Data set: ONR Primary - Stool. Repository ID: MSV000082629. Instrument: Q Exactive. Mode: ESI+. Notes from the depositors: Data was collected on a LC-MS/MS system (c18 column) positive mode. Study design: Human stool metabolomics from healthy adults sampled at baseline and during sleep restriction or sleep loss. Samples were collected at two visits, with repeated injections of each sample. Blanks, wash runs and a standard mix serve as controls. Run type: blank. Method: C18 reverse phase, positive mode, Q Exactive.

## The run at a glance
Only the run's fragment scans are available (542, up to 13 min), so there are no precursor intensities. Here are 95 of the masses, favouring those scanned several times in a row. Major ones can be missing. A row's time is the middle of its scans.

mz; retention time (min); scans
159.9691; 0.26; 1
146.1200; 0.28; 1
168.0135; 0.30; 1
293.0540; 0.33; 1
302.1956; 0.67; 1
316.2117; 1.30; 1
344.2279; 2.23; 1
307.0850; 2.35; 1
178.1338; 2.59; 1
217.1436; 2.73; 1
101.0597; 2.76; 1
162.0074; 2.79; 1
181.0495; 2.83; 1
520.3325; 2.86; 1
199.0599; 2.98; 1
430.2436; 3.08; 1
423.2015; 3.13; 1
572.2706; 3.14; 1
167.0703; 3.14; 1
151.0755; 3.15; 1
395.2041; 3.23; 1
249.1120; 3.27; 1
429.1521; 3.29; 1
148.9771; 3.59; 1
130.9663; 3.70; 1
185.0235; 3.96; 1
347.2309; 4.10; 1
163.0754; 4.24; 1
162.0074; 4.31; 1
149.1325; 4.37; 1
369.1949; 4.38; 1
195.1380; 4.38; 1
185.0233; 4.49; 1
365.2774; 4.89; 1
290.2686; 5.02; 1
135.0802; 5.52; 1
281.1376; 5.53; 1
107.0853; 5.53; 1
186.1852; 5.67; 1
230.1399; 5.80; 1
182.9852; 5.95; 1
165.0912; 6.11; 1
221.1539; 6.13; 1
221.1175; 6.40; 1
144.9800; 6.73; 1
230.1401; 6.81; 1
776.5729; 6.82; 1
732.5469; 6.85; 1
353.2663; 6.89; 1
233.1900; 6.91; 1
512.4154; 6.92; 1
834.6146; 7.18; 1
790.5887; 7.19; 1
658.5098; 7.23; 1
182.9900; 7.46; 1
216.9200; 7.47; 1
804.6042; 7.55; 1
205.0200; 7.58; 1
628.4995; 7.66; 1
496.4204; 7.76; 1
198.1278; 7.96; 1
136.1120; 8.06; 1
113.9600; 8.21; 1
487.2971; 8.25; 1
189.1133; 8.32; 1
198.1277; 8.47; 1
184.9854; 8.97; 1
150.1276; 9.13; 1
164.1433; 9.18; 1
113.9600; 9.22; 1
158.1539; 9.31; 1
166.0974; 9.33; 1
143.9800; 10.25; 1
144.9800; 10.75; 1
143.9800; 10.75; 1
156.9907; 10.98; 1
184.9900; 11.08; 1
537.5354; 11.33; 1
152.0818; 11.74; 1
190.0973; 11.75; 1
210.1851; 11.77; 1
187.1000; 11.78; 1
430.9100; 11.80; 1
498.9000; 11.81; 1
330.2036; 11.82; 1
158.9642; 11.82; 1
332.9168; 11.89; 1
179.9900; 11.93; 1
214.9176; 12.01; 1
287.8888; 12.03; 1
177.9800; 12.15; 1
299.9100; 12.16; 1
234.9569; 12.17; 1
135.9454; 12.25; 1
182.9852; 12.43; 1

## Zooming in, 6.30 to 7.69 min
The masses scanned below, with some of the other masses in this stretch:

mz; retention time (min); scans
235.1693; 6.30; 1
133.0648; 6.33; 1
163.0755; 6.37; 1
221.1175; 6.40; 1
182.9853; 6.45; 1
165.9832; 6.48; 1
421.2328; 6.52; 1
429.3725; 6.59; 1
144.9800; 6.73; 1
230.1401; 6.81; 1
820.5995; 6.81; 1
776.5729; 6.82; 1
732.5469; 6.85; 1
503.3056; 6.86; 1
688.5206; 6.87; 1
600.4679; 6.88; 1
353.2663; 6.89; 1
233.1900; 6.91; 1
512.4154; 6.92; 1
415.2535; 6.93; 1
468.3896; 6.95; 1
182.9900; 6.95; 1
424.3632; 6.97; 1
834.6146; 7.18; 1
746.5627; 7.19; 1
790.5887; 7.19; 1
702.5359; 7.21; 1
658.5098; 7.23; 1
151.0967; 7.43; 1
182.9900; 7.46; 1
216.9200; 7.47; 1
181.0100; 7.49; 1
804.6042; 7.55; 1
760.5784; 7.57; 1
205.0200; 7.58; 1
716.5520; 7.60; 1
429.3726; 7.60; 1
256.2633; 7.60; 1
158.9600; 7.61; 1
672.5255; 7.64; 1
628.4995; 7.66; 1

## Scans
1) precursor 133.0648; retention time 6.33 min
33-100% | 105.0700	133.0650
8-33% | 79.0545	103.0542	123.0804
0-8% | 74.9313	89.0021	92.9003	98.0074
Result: Composition C9H9O+; not identified further. A better scan would help confirm this.
Candidates, with the chance of each:
- 0.04 indan-2-one, O=C1Cc2ccccc2C1 as [M+H]+
- 0.04 Phenylacetylcarbinol, CC(=O)C(O)c1ccccc1 as [M+H-H2O]+
- 0.03 1-[4-(hydroxymethyl)phenyl]ethanone, CC(=O)c1ccc(CO)cc1 as [M+H-H2O]+
- 0.89 something else
Peak assignments:
- 133.0650 C9H9O+ (precursor)
- 105.0700 C8H9+
- 103.0542 C8H7+
- 79.0545 C6H7+

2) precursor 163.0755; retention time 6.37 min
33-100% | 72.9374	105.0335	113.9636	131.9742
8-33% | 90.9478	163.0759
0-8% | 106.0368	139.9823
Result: Composition C10H11O2+; not identified further. Much of the strong signal is not assigned to this ion.

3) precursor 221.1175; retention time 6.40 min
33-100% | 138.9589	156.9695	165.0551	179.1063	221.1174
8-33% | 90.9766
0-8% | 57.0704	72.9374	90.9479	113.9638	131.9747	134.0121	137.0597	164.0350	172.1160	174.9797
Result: C13H17O3+; most likely C13H16O3 as [M+H]+. No structure assigned. Much of the strong signal is not assigned to this ion.

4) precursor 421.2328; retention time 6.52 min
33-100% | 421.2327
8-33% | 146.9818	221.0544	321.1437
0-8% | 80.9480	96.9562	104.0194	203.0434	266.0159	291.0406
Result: C18H39NaO7P+; most likely C18H39O7P as [M+Na]+. No structure assigned. Class: Organic phosphoric acids and derivatives.
Candidates for C18H39O7P [M+Na]+, with the chance of each:
- 0.17 Tri(butoxyethyl)phosphate, CCCCOCCOP(=O)(OCCOCCCC)OCCOCCCC
- 0.83 something else
Peak assignments:
- 421.2327 C18H39NaO7P+ (precursor)
- 321.1437 C12H27NaO6P+
- 221.0544 C6H15NaO5P+
- 203.0434 C6H13NaO4P+
- 146.9818 C2H5NaO4P+

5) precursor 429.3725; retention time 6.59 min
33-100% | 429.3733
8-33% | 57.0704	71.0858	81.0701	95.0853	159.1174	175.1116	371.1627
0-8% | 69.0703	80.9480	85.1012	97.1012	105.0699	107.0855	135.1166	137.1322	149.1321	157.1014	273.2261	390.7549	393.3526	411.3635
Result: Composition C29H49O2+; not identified further.
Peak assignments:
- 429.3733 C29H49O2+ (precursor)
- 411.3635 C29H47O+
- 393.3526 C29H45+
- 175.1116 C12H15O+
- 159.1174 C12H15+
- 157.1014 C12H13+
- 149.1321 C11H17+
- 137.1322 C10H17+
- 135.1166 C10H15+
- 107.0855 C8H11+
- 105.0699 C8H9+
- 97.1012 C7H13+
- 95.0853 C7H11+
- 85.1012 C6H13+
- 81.0701 C6H9+
- 71.0858 C5H11+
- 69.0703 C5H9+
- 57.0704 C4H9+

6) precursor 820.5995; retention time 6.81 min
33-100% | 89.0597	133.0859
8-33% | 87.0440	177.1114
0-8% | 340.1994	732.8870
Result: [M+NH4]+ of C40H82O15; a weak lead is CCCCCCCCCCCCOCCOCCOCCOCCOCCOCCOCCOCCOCCOCCOCCOCCOCCOCCO or something close to it. Class: Organooxygen compounds.
Peak assignments:
- 177.1114 C8H17O4+
- 133.0859 C6H13O3+
- 89.0597 C4H9O2+
- 87.0440 C4H7O2+

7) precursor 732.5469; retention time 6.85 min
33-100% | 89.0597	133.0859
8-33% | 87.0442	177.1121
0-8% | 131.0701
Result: [M+NH4]+ of C36H74O13; a weak lead is CCCCCCCCCCCCOCCOCCOCCOCCOCCOCCOCCOCCOCCOCCOCCOCCO or something close to it. Class: Organooxygen compounds.
Peak assignments:
- 177.1121 C8H17O4+
- 133.0859 C6H13O3+
- 131.0701 C6H11O3+
- 89.0597 C4H9O2+
- 87.0442 C4H7O2+

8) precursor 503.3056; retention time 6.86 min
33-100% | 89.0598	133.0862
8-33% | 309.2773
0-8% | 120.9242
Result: [M+H]+ of C22H46O12: undecaethylene glycol, OCCOCCOCCOCCOCCOCCOCCOCCOCCOCCOCCO.
Candidates for C22H46O12 [M+H]+, with the chance of each:
- 0.91 undecaethylene glycol, OCCOCCOCCOCCOCCOCCOCCOCCOCCOCCOCCO
- 0.09 something else
Peak assignments:
- 133.0862 C6H13O3+
- 89.0598 C4H9O2+

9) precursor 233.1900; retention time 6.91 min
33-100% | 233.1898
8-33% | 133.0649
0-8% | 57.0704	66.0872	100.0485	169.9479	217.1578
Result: Tentative composition C16H25O+.
Candidates for C16H24O [M+H]+, with the chance of each:
- 0.12 p-Octylacetophenone, CCCCCCCCc1ccc(C(C)=O)cc1
- 0.88 something else
Peak assignments:
- 233.1898 C16H25O+ (precursor)
- 217.1578 C15H21O+
- 133.0649 C9H9O+
- 57.0704 C4H9+

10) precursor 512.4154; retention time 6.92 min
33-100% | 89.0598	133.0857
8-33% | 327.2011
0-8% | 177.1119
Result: C26H58NO8+; most likely C26H54O8 as [M+NH4]+. No structure assigned. Class: Organooxygen compounds.
Peak assignments:
- 327.2011 C14H31O8+
- 177.1119 C8H17O4+
- 133.0857 C6H13O3+
- 89.0598 C4H9O2+

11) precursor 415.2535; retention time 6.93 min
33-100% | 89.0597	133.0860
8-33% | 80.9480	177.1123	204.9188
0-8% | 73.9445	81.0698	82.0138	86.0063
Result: Likely Nonaethylene glycol, OCCOCCOCCOCCOCCOCCOCCOCCOCCO (C18H38O10, [M+H]+). Class: Organooxygen compounds.
Candidates for C18H38O10 [M+H]+, with the chance of each:
- 0.89 Nonaethylene glycol, OCCOCCOCCOCCOCCOCCOCCOCCOCCO
- 0.11 something else
Peak assignments:
- 177.1123 C8H17O4+
- 133.0860 C6H13O3+
- 89.0597 C4H9O2+
- 81.0698 C6H9+

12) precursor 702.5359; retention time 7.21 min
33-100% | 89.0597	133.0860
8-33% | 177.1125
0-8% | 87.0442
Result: Tentative composition C35H76NO12+.
Candidates for C35H72O12 [M+NH4]+, with the chance of each:
- 0.41 CCCCCCCCCCCCCOCCOCCOCCOCCOCCOCCOCCOCCOCCOCCOCCO
- 0.59 something else
Peak assignments:
- 177.1125 C8H17O4+
- 133.0860 C6H13O3+
- 89.0597 C4H9O2+
- 87.0442 C4H7O2+

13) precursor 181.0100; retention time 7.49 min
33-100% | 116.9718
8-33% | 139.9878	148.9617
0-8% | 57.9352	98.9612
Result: Reads as inorganic or metal-containing ion.

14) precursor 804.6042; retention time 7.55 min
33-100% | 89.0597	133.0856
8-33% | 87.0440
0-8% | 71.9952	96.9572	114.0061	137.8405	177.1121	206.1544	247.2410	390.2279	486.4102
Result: C40H86NO14+; most likely C40H82O14 as [M+NH4]+. No structure assigned. Class: Organooxygen compounds. A better scan would help confirm this.
Candidates for C40H82O14 [M+NH4]+, with the chance of each:
- 0.42 CCCCCCCCCCCCCCOCCOCCOCCOCCOCCOCCOCCOCCOCCOCCOCCOCCOCCO
- 0.58 something else
Peak assignments:
- 390.2279 C22H32NO5+
- 247.2410 C18H31+
- 206.1544 C13H20NO+
- 177.1121 C8H17O4+
- 133.0856 C6H13O3+
- 89.0597 C4H9O2+
- 87.0440 C4H7O2+

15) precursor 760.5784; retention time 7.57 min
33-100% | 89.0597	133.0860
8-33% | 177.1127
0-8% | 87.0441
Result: [M+NH4]+ of C38H78O13; a weak lead is CCCCCCCCCCCCCCOCCOCCOCCOCCOCCOCCOCCOCCOCCOCCOCCOCCO or something close to it. Class: Organooxygen compounds.
Peak assignments:
- 177.1127 C8H17O4+
- 133.0860 C6H13O3+
- 89.0597 C4H9O2+
- 87.0441 C4H7O2+

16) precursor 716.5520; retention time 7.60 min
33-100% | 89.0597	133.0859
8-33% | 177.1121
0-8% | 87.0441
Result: C36H78NO12+; most likely C36H74O12 as [M+NH4]+. No structure assigned. Class: Organooxygen compounds.
Candidates for C36H74O12 [M+NH4]+, with the chance of each:
- 0.46 CCCCCCCCCCCCCCOCCOCCOCCOCCOCCOCCOCCOCCOCCOCCOCCO
- 0.54 something else
Peak assignments:
- 177.1121 C8H17O4+
- 133.0859 C6H13O3+
- 89.0597 C4H9O2+
- 87.0441 C4H7O2+

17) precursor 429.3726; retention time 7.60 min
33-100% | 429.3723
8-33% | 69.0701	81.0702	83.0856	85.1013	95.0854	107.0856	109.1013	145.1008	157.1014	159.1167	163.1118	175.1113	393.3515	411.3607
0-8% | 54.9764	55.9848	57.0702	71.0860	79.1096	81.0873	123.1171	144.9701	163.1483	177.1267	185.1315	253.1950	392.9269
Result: Composition C29H49O2+; not identified further. Class: Steroids and steroid derivatives.
Peak assignments:
- 429.3723 C29H49O2+ (precursor)
- 411.3607 C29H47O+
- 393.3515 C29H45+
- 185.1315 C14H17+
- 177.1267 C12H17O+
- 175.1113 C12H15O+
- 163.1483 C12H19+
- 163.1118 C11H15O+
- 159.1167 C12H15+
- 157.1014 C12H13+
- 145.1008 C11H13+
- 123.1171 C9H15+
- 109.1013 C8H13+
- 107.0856 C8H11+
- 95.0854 C7H11+
- 85.1013 C6H13+
- 83.0856 C6H11+
- 81.0702 C6H9+
- 71.0860 C5H11+
- 69.0701 C5H9+
- 57.0702 C4H9+

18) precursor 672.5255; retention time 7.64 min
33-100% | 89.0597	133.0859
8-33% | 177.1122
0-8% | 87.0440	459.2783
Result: C34H74NO11+; most likely C34H70O11 as [M+NH4]+. No structure assigned. Class: Organooxygen compounds.
Candidates for C34H70O11 [M+NH4]+, with the chance of each:
- 0.28 CCCCCCCCCCCCCCOCCOCCOCCOCCOCCOCCOCCOCCOCCOCCO
- 0.05 CCCCCCCCCCCCC(C)OCCOCCOCCOCCOCCOCCOCCOCCOCCOCCO (in silico)
- 0.67 something else
Peak assignments:
- 459.2783 C20H43O11+
- 177.1122 C8H17O4+
- 133.0859 C6H13O3+
- 89.0597 C4H9O2+
- 87.0440 C4H7O2+

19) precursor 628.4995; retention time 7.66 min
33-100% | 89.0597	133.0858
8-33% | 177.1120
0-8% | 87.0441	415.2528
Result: [M+NH4]+ of C32H66O10; a weak lead is CCCCCCCCCCCCCCOCCOCCOCCOCCOCCOCCOCCOCCOCCO or something close to it. Class: Organooxygen compounds.
Peak assignments:
- 415.2528 C18H39O10+
- 177.1120 C8H17O4+
- 133.0858 C6H13O3+
- 89.0597 C4H9O2+
- 87.0441 C4H7O2+

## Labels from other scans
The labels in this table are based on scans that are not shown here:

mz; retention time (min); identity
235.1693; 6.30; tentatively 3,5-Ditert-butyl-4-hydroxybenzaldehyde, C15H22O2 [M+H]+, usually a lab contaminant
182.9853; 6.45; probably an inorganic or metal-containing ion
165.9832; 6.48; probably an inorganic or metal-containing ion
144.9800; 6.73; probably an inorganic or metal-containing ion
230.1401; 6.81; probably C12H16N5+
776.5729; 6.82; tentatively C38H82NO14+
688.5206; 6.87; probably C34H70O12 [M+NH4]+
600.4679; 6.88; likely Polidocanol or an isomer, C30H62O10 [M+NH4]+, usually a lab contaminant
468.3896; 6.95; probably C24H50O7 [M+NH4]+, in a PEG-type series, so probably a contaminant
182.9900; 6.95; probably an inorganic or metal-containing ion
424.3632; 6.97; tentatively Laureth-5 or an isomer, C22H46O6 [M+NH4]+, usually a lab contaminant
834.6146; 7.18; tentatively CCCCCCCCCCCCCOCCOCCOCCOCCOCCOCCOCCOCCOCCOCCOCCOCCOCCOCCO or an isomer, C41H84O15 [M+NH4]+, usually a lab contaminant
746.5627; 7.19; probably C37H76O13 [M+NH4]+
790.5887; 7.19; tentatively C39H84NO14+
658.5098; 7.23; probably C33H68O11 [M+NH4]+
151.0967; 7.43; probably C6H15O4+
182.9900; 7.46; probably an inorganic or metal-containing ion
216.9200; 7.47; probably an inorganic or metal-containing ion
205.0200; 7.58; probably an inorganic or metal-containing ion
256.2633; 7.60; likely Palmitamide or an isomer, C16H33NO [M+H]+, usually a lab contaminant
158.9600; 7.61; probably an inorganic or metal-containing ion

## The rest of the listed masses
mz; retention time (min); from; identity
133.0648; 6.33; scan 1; probably C9H9O+
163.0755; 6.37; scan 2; probably C10H11O2+ (the spectrum may be mixed)
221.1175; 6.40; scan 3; probably C13H16O3 [M+H]+ (the spectrum may be mixed)
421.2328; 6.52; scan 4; probably C18H39O7P [M+Na]+
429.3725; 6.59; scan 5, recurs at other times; C29H49O2+ (perhaps background, or a peak's tail)
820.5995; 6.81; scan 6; tentatively CCCCCCCCCCCCOCCOCCOCCOCCOCCOCCOCCOCCOCCOCCOCCOCCOCCOCCO or an isomer, C40H82O15 [M+NH4]+, usually a lab contaminant
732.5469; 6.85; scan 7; tentatively CCCCCCCCCCCCOCCOCCOCCOCCOCCOCCOCCOCCOCCOCCOCCOCCO or an isomer, C36H74O13 [M+NH4]+, usually a lab contaminant
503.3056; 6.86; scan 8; undecaethylene glycol, C22H46O12 [M+H]+, usually a lab contaminant
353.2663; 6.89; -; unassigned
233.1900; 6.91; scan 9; tentatively C16H25O+
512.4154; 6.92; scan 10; probably C26H54O8 [M+NH4]+, in a PEG-type series, so probably a contaminant
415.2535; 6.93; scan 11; likely Nonaethylene glycol, C18H38O10 [M+H]+, usually a lab contaminant
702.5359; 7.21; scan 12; tentatively C35H76NO12+
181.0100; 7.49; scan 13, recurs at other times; probably an inorganic or metal-containing ion (perhaps background, or a peak's tail)
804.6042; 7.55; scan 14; probably C40H82O14 [M+NH4]+, in a PEG-type series, so probably a contaminant
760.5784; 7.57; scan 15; tentatively CCCCCCCCCCCCCCOCCOCCOCCOCCOCCOCCOCCOCCOCCOCCOCCOCCO or an isomer, C38H78O13 [M+NH4]+, usually a lab contaminant
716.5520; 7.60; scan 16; probably C36H74O12 [M+NH4]+, in a PEG-type series, so probably a contaminant
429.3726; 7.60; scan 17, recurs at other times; C29H49O2+ (perhaps background, or a peak's tail)
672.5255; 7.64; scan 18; probably C34H70O11 [M+NH4]+, in a PEG-type series, so probably a contaminant
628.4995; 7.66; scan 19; tentatively CCCCCCCCCCCCCCOCCOCCOCCOCCOCCOCCOCCOCCOCCO or an isomer, C32H66O10 [M+NH4]+, usually a lab contaminant